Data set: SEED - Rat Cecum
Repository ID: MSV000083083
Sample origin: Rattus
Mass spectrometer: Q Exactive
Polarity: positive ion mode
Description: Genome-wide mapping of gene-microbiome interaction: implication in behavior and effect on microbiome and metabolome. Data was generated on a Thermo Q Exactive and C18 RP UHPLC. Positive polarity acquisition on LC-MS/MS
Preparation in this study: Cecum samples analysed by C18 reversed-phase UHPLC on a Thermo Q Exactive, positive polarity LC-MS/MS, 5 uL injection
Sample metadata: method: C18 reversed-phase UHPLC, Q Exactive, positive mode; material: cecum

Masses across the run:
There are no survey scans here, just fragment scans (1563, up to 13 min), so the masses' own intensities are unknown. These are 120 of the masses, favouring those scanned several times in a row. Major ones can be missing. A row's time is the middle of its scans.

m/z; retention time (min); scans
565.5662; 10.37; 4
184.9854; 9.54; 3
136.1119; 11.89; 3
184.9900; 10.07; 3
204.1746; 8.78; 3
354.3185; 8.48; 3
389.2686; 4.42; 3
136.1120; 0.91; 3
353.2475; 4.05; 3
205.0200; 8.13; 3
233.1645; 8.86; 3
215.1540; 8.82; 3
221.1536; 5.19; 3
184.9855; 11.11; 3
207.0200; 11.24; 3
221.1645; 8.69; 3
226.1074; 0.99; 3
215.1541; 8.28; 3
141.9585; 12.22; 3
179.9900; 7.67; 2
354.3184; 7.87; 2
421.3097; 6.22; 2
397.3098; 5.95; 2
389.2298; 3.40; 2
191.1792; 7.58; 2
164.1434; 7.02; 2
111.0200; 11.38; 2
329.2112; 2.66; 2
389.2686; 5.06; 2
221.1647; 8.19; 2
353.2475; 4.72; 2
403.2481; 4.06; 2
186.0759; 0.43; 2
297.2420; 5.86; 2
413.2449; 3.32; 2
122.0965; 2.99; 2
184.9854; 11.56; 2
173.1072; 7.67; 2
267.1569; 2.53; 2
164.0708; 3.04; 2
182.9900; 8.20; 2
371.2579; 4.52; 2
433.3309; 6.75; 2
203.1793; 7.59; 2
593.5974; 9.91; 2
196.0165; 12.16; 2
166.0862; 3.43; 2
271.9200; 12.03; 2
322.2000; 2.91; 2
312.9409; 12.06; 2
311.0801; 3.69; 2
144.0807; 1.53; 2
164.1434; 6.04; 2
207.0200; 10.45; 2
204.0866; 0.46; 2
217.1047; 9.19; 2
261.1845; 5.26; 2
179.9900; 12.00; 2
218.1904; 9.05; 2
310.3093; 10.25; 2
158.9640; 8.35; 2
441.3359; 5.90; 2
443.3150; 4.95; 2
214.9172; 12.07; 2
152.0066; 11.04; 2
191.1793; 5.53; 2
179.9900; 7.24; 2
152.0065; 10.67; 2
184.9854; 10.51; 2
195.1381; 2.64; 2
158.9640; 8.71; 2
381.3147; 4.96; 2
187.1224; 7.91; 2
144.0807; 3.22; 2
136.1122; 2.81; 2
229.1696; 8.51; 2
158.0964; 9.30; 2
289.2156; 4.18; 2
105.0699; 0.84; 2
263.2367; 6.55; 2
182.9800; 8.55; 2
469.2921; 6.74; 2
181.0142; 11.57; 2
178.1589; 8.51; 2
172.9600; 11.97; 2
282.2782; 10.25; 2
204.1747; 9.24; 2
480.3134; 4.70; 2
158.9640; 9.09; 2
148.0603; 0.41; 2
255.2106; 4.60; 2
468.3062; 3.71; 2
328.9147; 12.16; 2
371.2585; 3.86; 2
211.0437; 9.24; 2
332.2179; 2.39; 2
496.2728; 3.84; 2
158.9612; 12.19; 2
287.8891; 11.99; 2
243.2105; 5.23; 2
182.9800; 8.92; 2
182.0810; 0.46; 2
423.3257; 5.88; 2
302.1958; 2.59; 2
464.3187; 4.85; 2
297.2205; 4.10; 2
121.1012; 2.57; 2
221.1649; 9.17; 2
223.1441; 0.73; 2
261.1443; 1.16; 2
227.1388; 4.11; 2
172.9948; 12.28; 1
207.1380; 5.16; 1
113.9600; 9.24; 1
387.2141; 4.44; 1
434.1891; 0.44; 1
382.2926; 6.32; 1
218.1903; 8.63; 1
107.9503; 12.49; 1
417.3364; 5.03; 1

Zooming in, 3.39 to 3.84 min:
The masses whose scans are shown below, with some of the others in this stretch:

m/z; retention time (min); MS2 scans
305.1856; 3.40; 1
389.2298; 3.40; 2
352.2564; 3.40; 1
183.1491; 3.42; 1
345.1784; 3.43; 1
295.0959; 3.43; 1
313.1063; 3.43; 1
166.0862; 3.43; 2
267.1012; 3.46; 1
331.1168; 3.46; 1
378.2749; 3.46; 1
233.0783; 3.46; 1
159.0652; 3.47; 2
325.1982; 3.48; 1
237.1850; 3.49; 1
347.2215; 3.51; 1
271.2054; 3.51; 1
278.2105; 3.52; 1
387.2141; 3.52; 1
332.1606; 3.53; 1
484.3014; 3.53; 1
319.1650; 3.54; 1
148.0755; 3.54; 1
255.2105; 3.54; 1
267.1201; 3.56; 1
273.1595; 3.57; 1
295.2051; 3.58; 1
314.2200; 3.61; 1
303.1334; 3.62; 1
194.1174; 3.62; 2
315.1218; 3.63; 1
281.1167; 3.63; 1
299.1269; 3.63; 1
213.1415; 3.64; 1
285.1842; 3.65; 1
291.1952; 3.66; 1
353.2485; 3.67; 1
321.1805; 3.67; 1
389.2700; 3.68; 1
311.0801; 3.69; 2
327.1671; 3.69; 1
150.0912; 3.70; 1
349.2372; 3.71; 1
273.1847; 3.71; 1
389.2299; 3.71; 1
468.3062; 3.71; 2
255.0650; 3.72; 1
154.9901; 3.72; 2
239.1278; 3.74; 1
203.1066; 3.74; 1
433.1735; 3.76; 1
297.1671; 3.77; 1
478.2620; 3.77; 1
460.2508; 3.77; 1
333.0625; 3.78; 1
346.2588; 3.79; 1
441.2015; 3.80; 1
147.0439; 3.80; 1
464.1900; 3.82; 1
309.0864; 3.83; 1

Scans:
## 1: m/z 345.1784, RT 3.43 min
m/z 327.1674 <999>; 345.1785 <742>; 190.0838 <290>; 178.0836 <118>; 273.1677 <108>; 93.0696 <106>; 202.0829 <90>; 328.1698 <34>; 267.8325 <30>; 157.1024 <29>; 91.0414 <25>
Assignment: Ion formula probably C17H26N2NaO4+. This ion alone may not settle the call. Confidence 0.60.
Annotated peaks: 345.1785 C17H26N2NaO4+ precursor | 327.1674 C17H24N2NaO3+ (loss of H2O) | 202.0829 C10H13NNaO2+ | 190.0838 C9H13NNaO2+ | 178.0836 C8H13NNaO2+ | 93.0696 C7H9+

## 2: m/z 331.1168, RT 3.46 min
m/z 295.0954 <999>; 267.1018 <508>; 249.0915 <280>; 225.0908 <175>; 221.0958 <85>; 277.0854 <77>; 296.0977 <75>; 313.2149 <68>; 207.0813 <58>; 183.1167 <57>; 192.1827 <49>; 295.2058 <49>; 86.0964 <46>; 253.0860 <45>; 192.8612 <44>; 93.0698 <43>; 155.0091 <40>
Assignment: Likely formula C18H18O6 ([M+H]+, ion C18H19O6+). Confidence 0.89.
Chance of each structure for C18H18O6 [M+H]+: 0.26 O=C(O)CCc1ccc(O)c(-c2cc(CCC(=O)O)ccc2O)c1 | 0.08 O=C(O)CCc1ccc(Oc2cc(CCC(=O)O)ccc2O)cc1 | 0.66 none of these
Annotated peaks: 295.0954 C18H15O4+ (loss of 2 H2O) | 277.0854 C18H13O3+ (loss of 3 H2O) | 267.1018 C17H15O3+ (loss of CH2O2 + H2O) | 253.0860 C16H13O3+ (loss of C2H6O3) | 249.0915 C17H13O2+ | 225.0908 C15H13O2+ | 221.0958 C16H13O+ | 207.0813 C15H11O+ | 183.1167 C14H15+ | 93.0698 C7H9+

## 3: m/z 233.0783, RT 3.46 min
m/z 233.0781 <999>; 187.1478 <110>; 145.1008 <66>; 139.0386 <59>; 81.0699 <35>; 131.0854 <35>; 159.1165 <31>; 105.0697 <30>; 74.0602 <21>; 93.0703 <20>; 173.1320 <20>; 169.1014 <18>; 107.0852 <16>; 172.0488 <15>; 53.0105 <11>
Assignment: Likely formula C11H14O4 ([M+Na]+, ion C11H14NaO4+). Confidence 0.80.
Chance of each structure for C11H14O4 [M+Na]+: 0.12 COc1ccc(CCC(=O)O)cc1OC | 0.88 none of these
Annotated peaks: 233.0781 C11H14NaO4+ precursor | 172.0488 C9H9NaO2+• | 139.0386 C7H7O3+ (loss of C4H7NaO) | 131.0854 C10H11+ | 107.0852 C8H11+ | 105.0697 C8H9+ | 93.0703 C7H9+ | 81.0699 C6H9+

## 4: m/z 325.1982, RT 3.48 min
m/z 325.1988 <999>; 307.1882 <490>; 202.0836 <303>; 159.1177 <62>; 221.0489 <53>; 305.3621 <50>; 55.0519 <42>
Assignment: [M+Na]+ of C16H30O5; a weak lead is Gemcabene, CC(C)(CCCCOCCCCC(C)(C)C(=O)O)C(=O)O or something close to it. Confidence 0.53.
Chance of each structure for C16H30O5 [M+Na]+: 0.48 Gemcabene, CC(C)(CCCCOCCCCC(C)(C)C(=O)O)C(=O)O | 0.52 none of these
Annotated peaks: 325.1988 C16H30NaO5+ precursor | 307.1882 C16H28NaO4+ (loss of H2O) | 159.1177 C12H15+

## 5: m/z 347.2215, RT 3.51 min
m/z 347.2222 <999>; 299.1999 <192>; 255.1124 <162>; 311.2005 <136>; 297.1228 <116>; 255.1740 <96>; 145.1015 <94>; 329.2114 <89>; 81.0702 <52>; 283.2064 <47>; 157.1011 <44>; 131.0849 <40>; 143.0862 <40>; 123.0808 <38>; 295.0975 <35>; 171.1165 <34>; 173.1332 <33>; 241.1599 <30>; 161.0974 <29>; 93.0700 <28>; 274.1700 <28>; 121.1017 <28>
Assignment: Likely formula C21H30O4 ([M+H]+, ion C21H31O4+). Confidence 0.85.
Chance of each structure for C21H30O4 [M+H]+: 0.36 21-hydroxy-5beta-pregnane-3,11,20-trione, CC12CC(=O)C3C(CCC4CC(=O)CCC43C)C1CCC2C(=O)CO | 0.14 19-Hydroxydeoxycorticosterone, CC12CCC3C(CCC4=CC(=O)CCC43CO)C1CCC2C(=O)CO | 0.12 18-Hydroxy-11-deoxycorticosterone, CC12CCC(=O)C=C1CCC1C2CCC2(CO)C(C(=O)CO)CCC12 | 0.38 none of these
Annotated peaks: 347.2222 C21H31O4+ precursor | 329.2114 C21H29O3+ (loss of H2O) | 311.2005 C21H27O2+ (loss of 2 H2O) | 299.1999 C20H27O2+ (loss of CH4O2) | 283.2064 C20H27O+ (loss of CH2O2 + H2O) | 255.1740 C18H23O+ (loss of C3H8O3) | 173.1332 C13H17+ | 171.1165 C13H15+ | 157.1011 C12H13+ | 145.1015 C11H13+ | 143.0862 C11H11+ | 131.0849 C10H11+ | 123.0808 C8H11O+ | 121.1017 C9H13+ | 93.0700 C7H9+ | 81.0702 C6H9+

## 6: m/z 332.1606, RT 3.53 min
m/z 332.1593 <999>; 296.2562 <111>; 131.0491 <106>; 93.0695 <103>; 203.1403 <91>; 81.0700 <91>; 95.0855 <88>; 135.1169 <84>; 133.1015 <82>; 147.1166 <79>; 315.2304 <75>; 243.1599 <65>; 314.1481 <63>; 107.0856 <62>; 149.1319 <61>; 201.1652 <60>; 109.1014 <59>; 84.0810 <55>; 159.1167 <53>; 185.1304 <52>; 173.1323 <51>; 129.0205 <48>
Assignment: Ion formula probably C17H22N3O4+. A better scan would help confirm this. Confidence 0.71.
Annotated peaks: 332.1593 C17H22N3O4+ precursor | 173.1323 C13H17+ | 159.1167 C12H15+ | 149.1319 C11H17+ | 147.1166 C11H15+ | 135.1169 C10H15+ | 133.1015 C10H13+ | 131.0491 C9H7O+ | 109.1014 C8H13+ | 107.0856 C8H11+ | 95.0855 C7H11+ | 93.0695 C7H9+ | 84.0810 C5H10N+ | 81.0700 C6H9+

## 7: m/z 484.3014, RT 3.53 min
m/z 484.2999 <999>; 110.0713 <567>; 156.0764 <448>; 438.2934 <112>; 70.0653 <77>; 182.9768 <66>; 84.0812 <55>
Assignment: Likely formula C24H41N3O7 ([M+H]+, ion C24H42N3O7+). Confidence 0.82. Class: Carboxylic acids and derivatives.
Chance of each structure for C24H41N3O7 [M+H]+: 0.11 CC(CCCCCCCCCC(=O)NC(Cc1cnc[nH]1)C(=O)O)OC1OC(C)C(O)CC1O (in silico) | 0.89 none of these
Annotated peaks: 484.2999 C24H42N3O7+ precursor | 156.0764 C6H10N3O2+ | 110.0713 C5H8N3+ | 84.0812 C5H10N+ | 70.0653 C4H8N+

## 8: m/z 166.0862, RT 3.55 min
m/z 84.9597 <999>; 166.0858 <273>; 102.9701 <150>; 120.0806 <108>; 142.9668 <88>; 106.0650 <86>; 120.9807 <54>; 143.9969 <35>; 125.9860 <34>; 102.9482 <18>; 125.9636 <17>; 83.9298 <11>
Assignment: Composition C9H12NO2+; not identified further. Some main peaks are unassigned, so the spectrum may be mixed.

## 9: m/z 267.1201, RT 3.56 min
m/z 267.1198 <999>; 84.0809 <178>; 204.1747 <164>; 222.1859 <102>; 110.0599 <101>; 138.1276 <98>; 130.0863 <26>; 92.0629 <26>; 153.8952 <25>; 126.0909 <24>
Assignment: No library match. Formula: undetermined. Small ions: 130.0863 C6H12NO2+, 110.0599 C6H8NO+, 84.0809 C5H10N+.

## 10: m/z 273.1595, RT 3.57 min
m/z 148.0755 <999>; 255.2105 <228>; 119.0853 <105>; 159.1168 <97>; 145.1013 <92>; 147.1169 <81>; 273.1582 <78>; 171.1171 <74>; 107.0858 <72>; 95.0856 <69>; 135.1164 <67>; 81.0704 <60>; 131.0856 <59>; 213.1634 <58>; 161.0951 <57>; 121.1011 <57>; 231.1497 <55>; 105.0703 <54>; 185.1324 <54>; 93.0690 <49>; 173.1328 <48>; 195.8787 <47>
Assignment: Ion formula probably C16H21N2O2+. A better scan would help confirm this. Confidence 0.68.
Annotated peaks: 273.1582 C16H21N2O2+ precursor | 231.1497 C14H19N2O+ (loss of C2H2O) | 185.1324 C14H17+ (loss of C2H4N2O2) | 173.1328 C13H17+ | 171.1171 C13H15+ | 161.0951 C11H13O+ | 159.1168 C12H15+ | 148.0755 C9H10NO+ | 147.1169 C11H15+ | 145.1013 C11H13+ | 135.1164 C10H15+ | 131.0856 C10H11+ | 121.1011 C9H13+ | 119.0853 C9H11+ | 107.0858 C8H11+ | 105.0703 C8H9+ | 95.0856 C7H11+ | 93.0690 C7H9+ | 81.0704 C6H9+

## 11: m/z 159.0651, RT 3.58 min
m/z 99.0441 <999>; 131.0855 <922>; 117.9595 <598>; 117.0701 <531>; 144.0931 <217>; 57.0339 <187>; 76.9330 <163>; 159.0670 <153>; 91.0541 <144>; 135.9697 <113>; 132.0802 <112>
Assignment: Ion formula probably C7H11O4+. A better scan would help confirm this.

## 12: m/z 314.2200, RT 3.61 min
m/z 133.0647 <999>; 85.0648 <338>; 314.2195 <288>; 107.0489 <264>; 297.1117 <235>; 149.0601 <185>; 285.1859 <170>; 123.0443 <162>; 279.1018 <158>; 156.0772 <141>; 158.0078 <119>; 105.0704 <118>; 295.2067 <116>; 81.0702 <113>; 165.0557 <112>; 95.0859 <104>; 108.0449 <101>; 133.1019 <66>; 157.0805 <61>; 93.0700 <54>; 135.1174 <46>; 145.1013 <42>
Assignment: Ion formula probably C21H29O2+. The selected precursor is its M+1 isotope peak. Confidence 0.52.

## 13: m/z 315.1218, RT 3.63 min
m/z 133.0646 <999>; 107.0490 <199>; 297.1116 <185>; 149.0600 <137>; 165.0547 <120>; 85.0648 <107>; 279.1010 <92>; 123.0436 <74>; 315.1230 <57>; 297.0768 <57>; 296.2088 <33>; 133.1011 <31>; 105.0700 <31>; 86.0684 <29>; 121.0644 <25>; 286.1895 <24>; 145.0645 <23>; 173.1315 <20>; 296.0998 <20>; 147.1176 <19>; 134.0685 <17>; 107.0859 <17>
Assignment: Likely formula C18H18O5 ([M+H]+, ion C18H19O5+). Confidence 0.96. Class: Furanoid lignans.
Chance of each structure for C18H18O5 [M+H]+: 0.26 5-Hydroxyenterolactone, O=C1OCC(Cc2cccc(O)c2)C1Cc1cc(O)cc(O)c1 | 0.10 4'-Hydroxyenterolactone, O=C1OCC(Cc2ccc(O)c(O)c2)C1Cc1cccc(O)c1 | 0.08 4-Hydroxyenterolactone, O=C1OCC(Cc2cccc(O)c2)C1Cc1ccc(O)c(O)c1 | 0.04 6'-Hydroxyenterolactone, O=C1OCC(Cc2cc(O)ccc2O)C1Cc1cccc(O)c1 | 0.04 6-Hydroxyenterolactone, O=C1OCC(Cc2cccc(O)c2)C1Cc1cc(O)ccc1O | 0.48 none of these
Annotated peaks: 315.1230 C18H19O5+ precursor | 297.1116 C18H17O4+ (loss of H2O) | 279.1010 C18H15O3+ (loss of 2 H2O) | 165.0547 C9H9O3+ | 149.0600 C9H9O2+ | 133.0646 C9H9O+ | 123.0436 C7H7O2+ | 107.0490 C7H7O+ | 85.0648 C5H9O+

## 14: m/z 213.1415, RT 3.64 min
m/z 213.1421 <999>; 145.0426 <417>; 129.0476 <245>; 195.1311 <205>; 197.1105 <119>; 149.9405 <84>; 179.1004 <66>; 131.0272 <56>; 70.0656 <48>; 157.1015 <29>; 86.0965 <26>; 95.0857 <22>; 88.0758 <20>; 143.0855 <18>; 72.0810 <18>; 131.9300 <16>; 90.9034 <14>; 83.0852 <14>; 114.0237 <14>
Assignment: Reads as inorganic or metal-containing ion. A better scan would help confirm this. Confidence 0.78.

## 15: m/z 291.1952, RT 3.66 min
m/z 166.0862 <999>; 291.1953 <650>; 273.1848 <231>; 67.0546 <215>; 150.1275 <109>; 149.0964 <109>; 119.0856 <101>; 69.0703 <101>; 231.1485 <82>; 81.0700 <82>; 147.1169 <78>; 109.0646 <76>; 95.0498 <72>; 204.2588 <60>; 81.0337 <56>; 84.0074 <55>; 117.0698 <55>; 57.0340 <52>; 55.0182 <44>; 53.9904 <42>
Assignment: Likely formula C18H26O3 ([M+H]+, ion C18H27O3+).

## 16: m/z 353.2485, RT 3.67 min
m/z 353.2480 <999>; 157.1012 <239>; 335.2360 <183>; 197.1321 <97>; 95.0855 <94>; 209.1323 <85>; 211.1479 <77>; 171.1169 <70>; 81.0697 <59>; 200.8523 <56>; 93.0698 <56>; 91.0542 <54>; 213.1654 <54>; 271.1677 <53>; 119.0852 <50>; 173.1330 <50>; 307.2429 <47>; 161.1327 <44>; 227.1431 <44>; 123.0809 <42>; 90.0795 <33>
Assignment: Composition C24H33O2+; not identified further. A better scan would help confirm this. Confidence 0.95.
Chance of each structure: 0.26 3,12-Diketocholanic acid, CC(CCC(=O)O)C1CCC2C3CCC4CC(=O)CCC4(C)C3CC(=O)C12C as [M+H-2H2O]+ | 0.04 CC(=O)C1CCC2(C)C3=CCC4C(C)(C)C(=O)C=CC4(C)C3=CCC12C as [M+H]+ | 0.70 none of these
Annotated peaks: 353.2480 C24H33O2+ precursor | 335.2360 C24H31O+ (loss of H2O) | 307.2429 C23H31+ (loss of CH2O2) | 227.1431 C16H19O+ | 211.1479 C16H19+ | 209.1323 C16H17+ | 197.1321 C15H17+ | 173.1330 C13H17+ | 171.1169 C13H15+ | 161.1327 C12H17+ | 157.1012 C12H13+ | 123.0809 C8H11O+ | 119.0852 C9H11+ | 95.0855 C7H11+ | 93.0698 C7H9+ | 91.0542 C7H7+ | 81.0697 C6H9+

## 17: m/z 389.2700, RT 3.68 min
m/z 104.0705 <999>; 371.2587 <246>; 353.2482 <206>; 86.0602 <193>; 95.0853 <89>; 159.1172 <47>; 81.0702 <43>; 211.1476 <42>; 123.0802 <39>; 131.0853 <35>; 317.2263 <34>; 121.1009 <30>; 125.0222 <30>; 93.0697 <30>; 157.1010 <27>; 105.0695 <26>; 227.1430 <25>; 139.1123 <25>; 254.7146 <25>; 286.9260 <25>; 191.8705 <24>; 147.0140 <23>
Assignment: Ion formula probably C24H37O4+. A better scan would help confirm this. Some main peaks are unassigned, so the spectrum may be mixed.

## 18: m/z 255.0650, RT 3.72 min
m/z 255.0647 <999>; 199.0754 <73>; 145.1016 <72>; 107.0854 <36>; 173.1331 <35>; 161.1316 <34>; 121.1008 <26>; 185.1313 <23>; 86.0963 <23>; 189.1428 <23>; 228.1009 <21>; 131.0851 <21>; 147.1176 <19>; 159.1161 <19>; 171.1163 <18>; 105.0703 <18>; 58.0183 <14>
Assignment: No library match. Formula: undetermined. Small ions: 105.0703 C8H9+, 86.0963 C5H12N+.

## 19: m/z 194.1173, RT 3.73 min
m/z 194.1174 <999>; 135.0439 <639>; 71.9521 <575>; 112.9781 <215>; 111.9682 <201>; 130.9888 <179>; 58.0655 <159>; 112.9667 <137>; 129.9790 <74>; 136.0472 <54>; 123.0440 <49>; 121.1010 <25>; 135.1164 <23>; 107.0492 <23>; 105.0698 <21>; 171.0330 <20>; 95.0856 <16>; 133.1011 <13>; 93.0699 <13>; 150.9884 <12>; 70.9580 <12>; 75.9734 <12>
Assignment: Likely formula C11H16NO2 ([M]+, ion C11H16NO2+).

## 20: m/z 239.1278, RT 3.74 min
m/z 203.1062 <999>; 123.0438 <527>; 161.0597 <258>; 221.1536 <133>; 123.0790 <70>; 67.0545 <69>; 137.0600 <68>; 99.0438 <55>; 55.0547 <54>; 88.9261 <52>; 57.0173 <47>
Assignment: Likely formula C13H18O4 ([M+H]+, ion C13H19O4+). Confidence 0.90.
Chance of each structure for C13H18O4 [M+H]+: 0.19 7-(3,5-dihydroxyphenyl)heptanoic acid, O=C(O)CCCCCCc1cc(O)cc(O)c1 (in silico) | 0.81 none of these
Annotated peaks: 203.1062 C13H15O2+ (loss of 2 H2O) | 161.0597 C10H9O2+ | 137.0600 C8H9O2+ | 123.0438 C7H7O2+ | 99.0438 C5H7O2+ | 67.0545 C5H7+ | 55.0547 C4H7+

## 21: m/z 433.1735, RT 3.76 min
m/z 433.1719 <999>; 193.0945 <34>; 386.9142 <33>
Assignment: Ion formula probably C23H26N2NaO5+. A better scan would help confirm this. Confidence 0.70.
Annotated peaks: 433.1719 C23H26N2NaO5+ precursor | 193.0945 C8H14N2NaO2+

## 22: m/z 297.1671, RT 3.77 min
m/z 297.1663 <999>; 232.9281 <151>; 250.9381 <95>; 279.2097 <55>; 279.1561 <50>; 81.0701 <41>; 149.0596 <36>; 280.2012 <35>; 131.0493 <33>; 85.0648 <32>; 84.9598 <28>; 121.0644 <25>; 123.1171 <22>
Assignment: Reads as inorganic or metal-containing ion. A better scan would help confirm this. Confidence 0.78.

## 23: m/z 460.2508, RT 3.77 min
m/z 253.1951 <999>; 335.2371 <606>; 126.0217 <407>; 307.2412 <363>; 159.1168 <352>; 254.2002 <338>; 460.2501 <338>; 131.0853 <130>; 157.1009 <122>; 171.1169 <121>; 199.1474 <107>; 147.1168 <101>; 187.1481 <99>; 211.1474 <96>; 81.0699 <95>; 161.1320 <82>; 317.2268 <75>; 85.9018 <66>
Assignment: Ion formula probably C26H38NO4S+. Confidence 0.69.
Chance of each structure for C26H41NO6S [M+H-2H2O]+: 0.10 CC(C=CC(=O)NCCS(=O)(=O)O)C1CCC2C3C(O)C=C4CC(O)CCC4(C)C3CCC12C (in silico) | 0.90 none of these
Annotated peaks: 460.2501 C26H38NO4S+ precursor | 335.2371 C24H31O+ | 317.2268 C24H29+ | 307.2412 C23H31+ | 253.1951 C19H25+ | 211.1474 C16H19+ | 199.1474 C15H19+ | 187.1481 C14H19+ | 171.1169 C13H15+ | 161.1320 C12H17+ | 159.1168 C12H15+ | 157.1009 C12H13+ | 147.1168 C11H15+ | 131.0853 C10H11+ | 126.0217 C2H8NO3S+ | 81.0699 C6H9+

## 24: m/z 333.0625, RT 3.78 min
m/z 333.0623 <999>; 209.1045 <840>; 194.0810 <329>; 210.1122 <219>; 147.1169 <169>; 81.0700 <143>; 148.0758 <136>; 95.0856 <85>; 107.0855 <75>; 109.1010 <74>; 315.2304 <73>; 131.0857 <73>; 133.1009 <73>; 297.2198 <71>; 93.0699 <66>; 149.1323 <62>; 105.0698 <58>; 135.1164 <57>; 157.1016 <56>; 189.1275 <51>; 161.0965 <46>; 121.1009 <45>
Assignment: Composition C12H14N4NaO4S+; not identified further. This ion alone may not settle the call.

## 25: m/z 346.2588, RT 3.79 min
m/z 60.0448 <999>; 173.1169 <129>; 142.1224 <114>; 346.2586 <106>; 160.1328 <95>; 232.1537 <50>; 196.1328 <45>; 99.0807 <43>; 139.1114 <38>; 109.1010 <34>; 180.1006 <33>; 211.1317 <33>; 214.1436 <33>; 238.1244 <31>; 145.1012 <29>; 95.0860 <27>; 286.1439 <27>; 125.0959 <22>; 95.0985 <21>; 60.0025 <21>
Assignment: Ion formula probably C18H36NO5+. A better scan would help confirm this. Confidence 0.83.
Annotated peaks: 346.2586 C18H36NO5+ precursor | 232.1537 C11H22NO4+ | 173.1169 C9H17O3+ | 160.1328 C8H18NO2+ | 142.1224 C8H16NO+ | 99.0807 C6H11O+ | 60.0448 C2H6NO+

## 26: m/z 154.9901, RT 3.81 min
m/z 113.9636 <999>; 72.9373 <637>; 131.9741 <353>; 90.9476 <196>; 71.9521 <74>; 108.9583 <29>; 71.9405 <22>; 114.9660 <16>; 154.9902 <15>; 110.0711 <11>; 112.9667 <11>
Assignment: Reads as inorganic or metal-containing ion. Confidence 0.80.

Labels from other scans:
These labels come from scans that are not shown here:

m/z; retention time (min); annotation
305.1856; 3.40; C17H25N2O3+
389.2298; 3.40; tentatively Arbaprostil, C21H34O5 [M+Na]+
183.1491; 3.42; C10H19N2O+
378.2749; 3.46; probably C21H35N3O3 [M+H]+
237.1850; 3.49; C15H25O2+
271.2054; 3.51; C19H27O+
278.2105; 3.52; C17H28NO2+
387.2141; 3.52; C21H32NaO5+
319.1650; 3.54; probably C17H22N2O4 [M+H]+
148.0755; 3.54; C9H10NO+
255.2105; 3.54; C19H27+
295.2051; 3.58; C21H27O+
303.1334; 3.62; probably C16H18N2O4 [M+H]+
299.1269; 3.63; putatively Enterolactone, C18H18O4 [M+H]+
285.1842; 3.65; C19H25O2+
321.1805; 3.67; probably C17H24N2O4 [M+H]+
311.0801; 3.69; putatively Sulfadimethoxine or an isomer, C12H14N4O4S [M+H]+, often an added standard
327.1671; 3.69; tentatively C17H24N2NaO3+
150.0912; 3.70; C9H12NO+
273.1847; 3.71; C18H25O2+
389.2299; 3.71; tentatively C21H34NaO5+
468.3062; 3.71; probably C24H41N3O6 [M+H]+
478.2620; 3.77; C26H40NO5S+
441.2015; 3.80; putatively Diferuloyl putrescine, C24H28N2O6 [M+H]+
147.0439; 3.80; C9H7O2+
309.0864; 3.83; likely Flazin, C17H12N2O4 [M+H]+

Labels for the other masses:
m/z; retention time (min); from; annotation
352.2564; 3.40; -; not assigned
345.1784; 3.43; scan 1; tentatively C17H26N2NaO4+
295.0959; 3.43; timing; probably [M+H-2H2O]+ of the molecule that gives 331.1168 (C18H18O6)
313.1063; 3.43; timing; probably [M+H-H2O]+ of the molecule that gives 331.1168 (C18H18O6)
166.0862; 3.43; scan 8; probably C9H12NO2+ (the spectrum may be mixed)
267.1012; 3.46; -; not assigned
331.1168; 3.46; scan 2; probably C18H18O6 [M+H]+
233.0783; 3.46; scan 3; probably C11H14O4 [M+Na]+
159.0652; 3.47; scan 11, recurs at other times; tentatively C7H11O4+ (perhaps background, or a peak's tail)
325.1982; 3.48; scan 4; tentatively Gemcabene or an isomer, C16H30O5 [M+Na]+
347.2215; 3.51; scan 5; probably C21H30O4 [M+H]+
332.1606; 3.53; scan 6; tentatively C17H22N3O4+
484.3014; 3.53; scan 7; probably C24H41N3O7 [M+H]+
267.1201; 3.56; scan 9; not assigned
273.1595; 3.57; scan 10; tentatively C16H21N2O2+
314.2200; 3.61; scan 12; perhaps an isotope peak of C21H29O2+
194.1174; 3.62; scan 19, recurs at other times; probably C11H16NO2 [M]+ (perhaps background, or a peak's tail)
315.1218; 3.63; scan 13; probably C18H18O5 [M+H]+
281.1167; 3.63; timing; probably [M+H-H2O]+ of the molecule that gives 299.1269 (putatively Enterolactone)
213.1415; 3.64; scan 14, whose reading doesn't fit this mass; not assigned
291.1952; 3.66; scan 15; probably C18H26O3 [M+H]+
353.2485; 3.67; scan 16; probably C24H33O2+
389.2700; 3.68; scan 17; tentatively C24H37O4+ (the spectrum may be mixed)
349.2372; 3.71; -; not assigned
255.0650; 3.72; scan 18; not assigned
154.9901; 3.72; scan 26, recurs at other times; probably an inorganic or metal-containing ion (perhaps background, or a peak's tail)
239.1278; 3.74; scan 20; probably C13H18O4 [M+H]+
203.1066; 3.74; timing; probably [M+H-2H2O]+ of the molecule that gives 239.1278 (C13H18O4)
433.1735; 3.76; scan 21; tentatively C23H26N2NaO5+
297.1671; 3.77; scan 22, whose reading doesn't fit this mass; not assigned
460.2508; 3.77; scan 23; tentatively C26H38NO4S+
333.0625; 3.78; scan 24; probably C12H14N4NaO4S+
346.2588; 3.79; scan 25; tentatively C18H36NO5+
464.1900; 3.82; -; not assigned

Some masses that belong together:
- At 3.46 min, 3 masses probably come from one molecule, C18H18O6: 331.1168 [M+H]+, 313.1063 [M+H-H2O]+ and 295.0959 [M+H-2H2O]+.
- At 3.63 min, 2 masses probably come from one molecule, putatively Enterolactone (C18H18O4): 299.1269 [M+H]+ and 281.1167 [M+H-H2O]+.
- At 3.74 min, 2 masses probably come from one molecule, C13H18O4: 239.1278 [M+H]+ and 203.1066 [M+H-2H2O]+.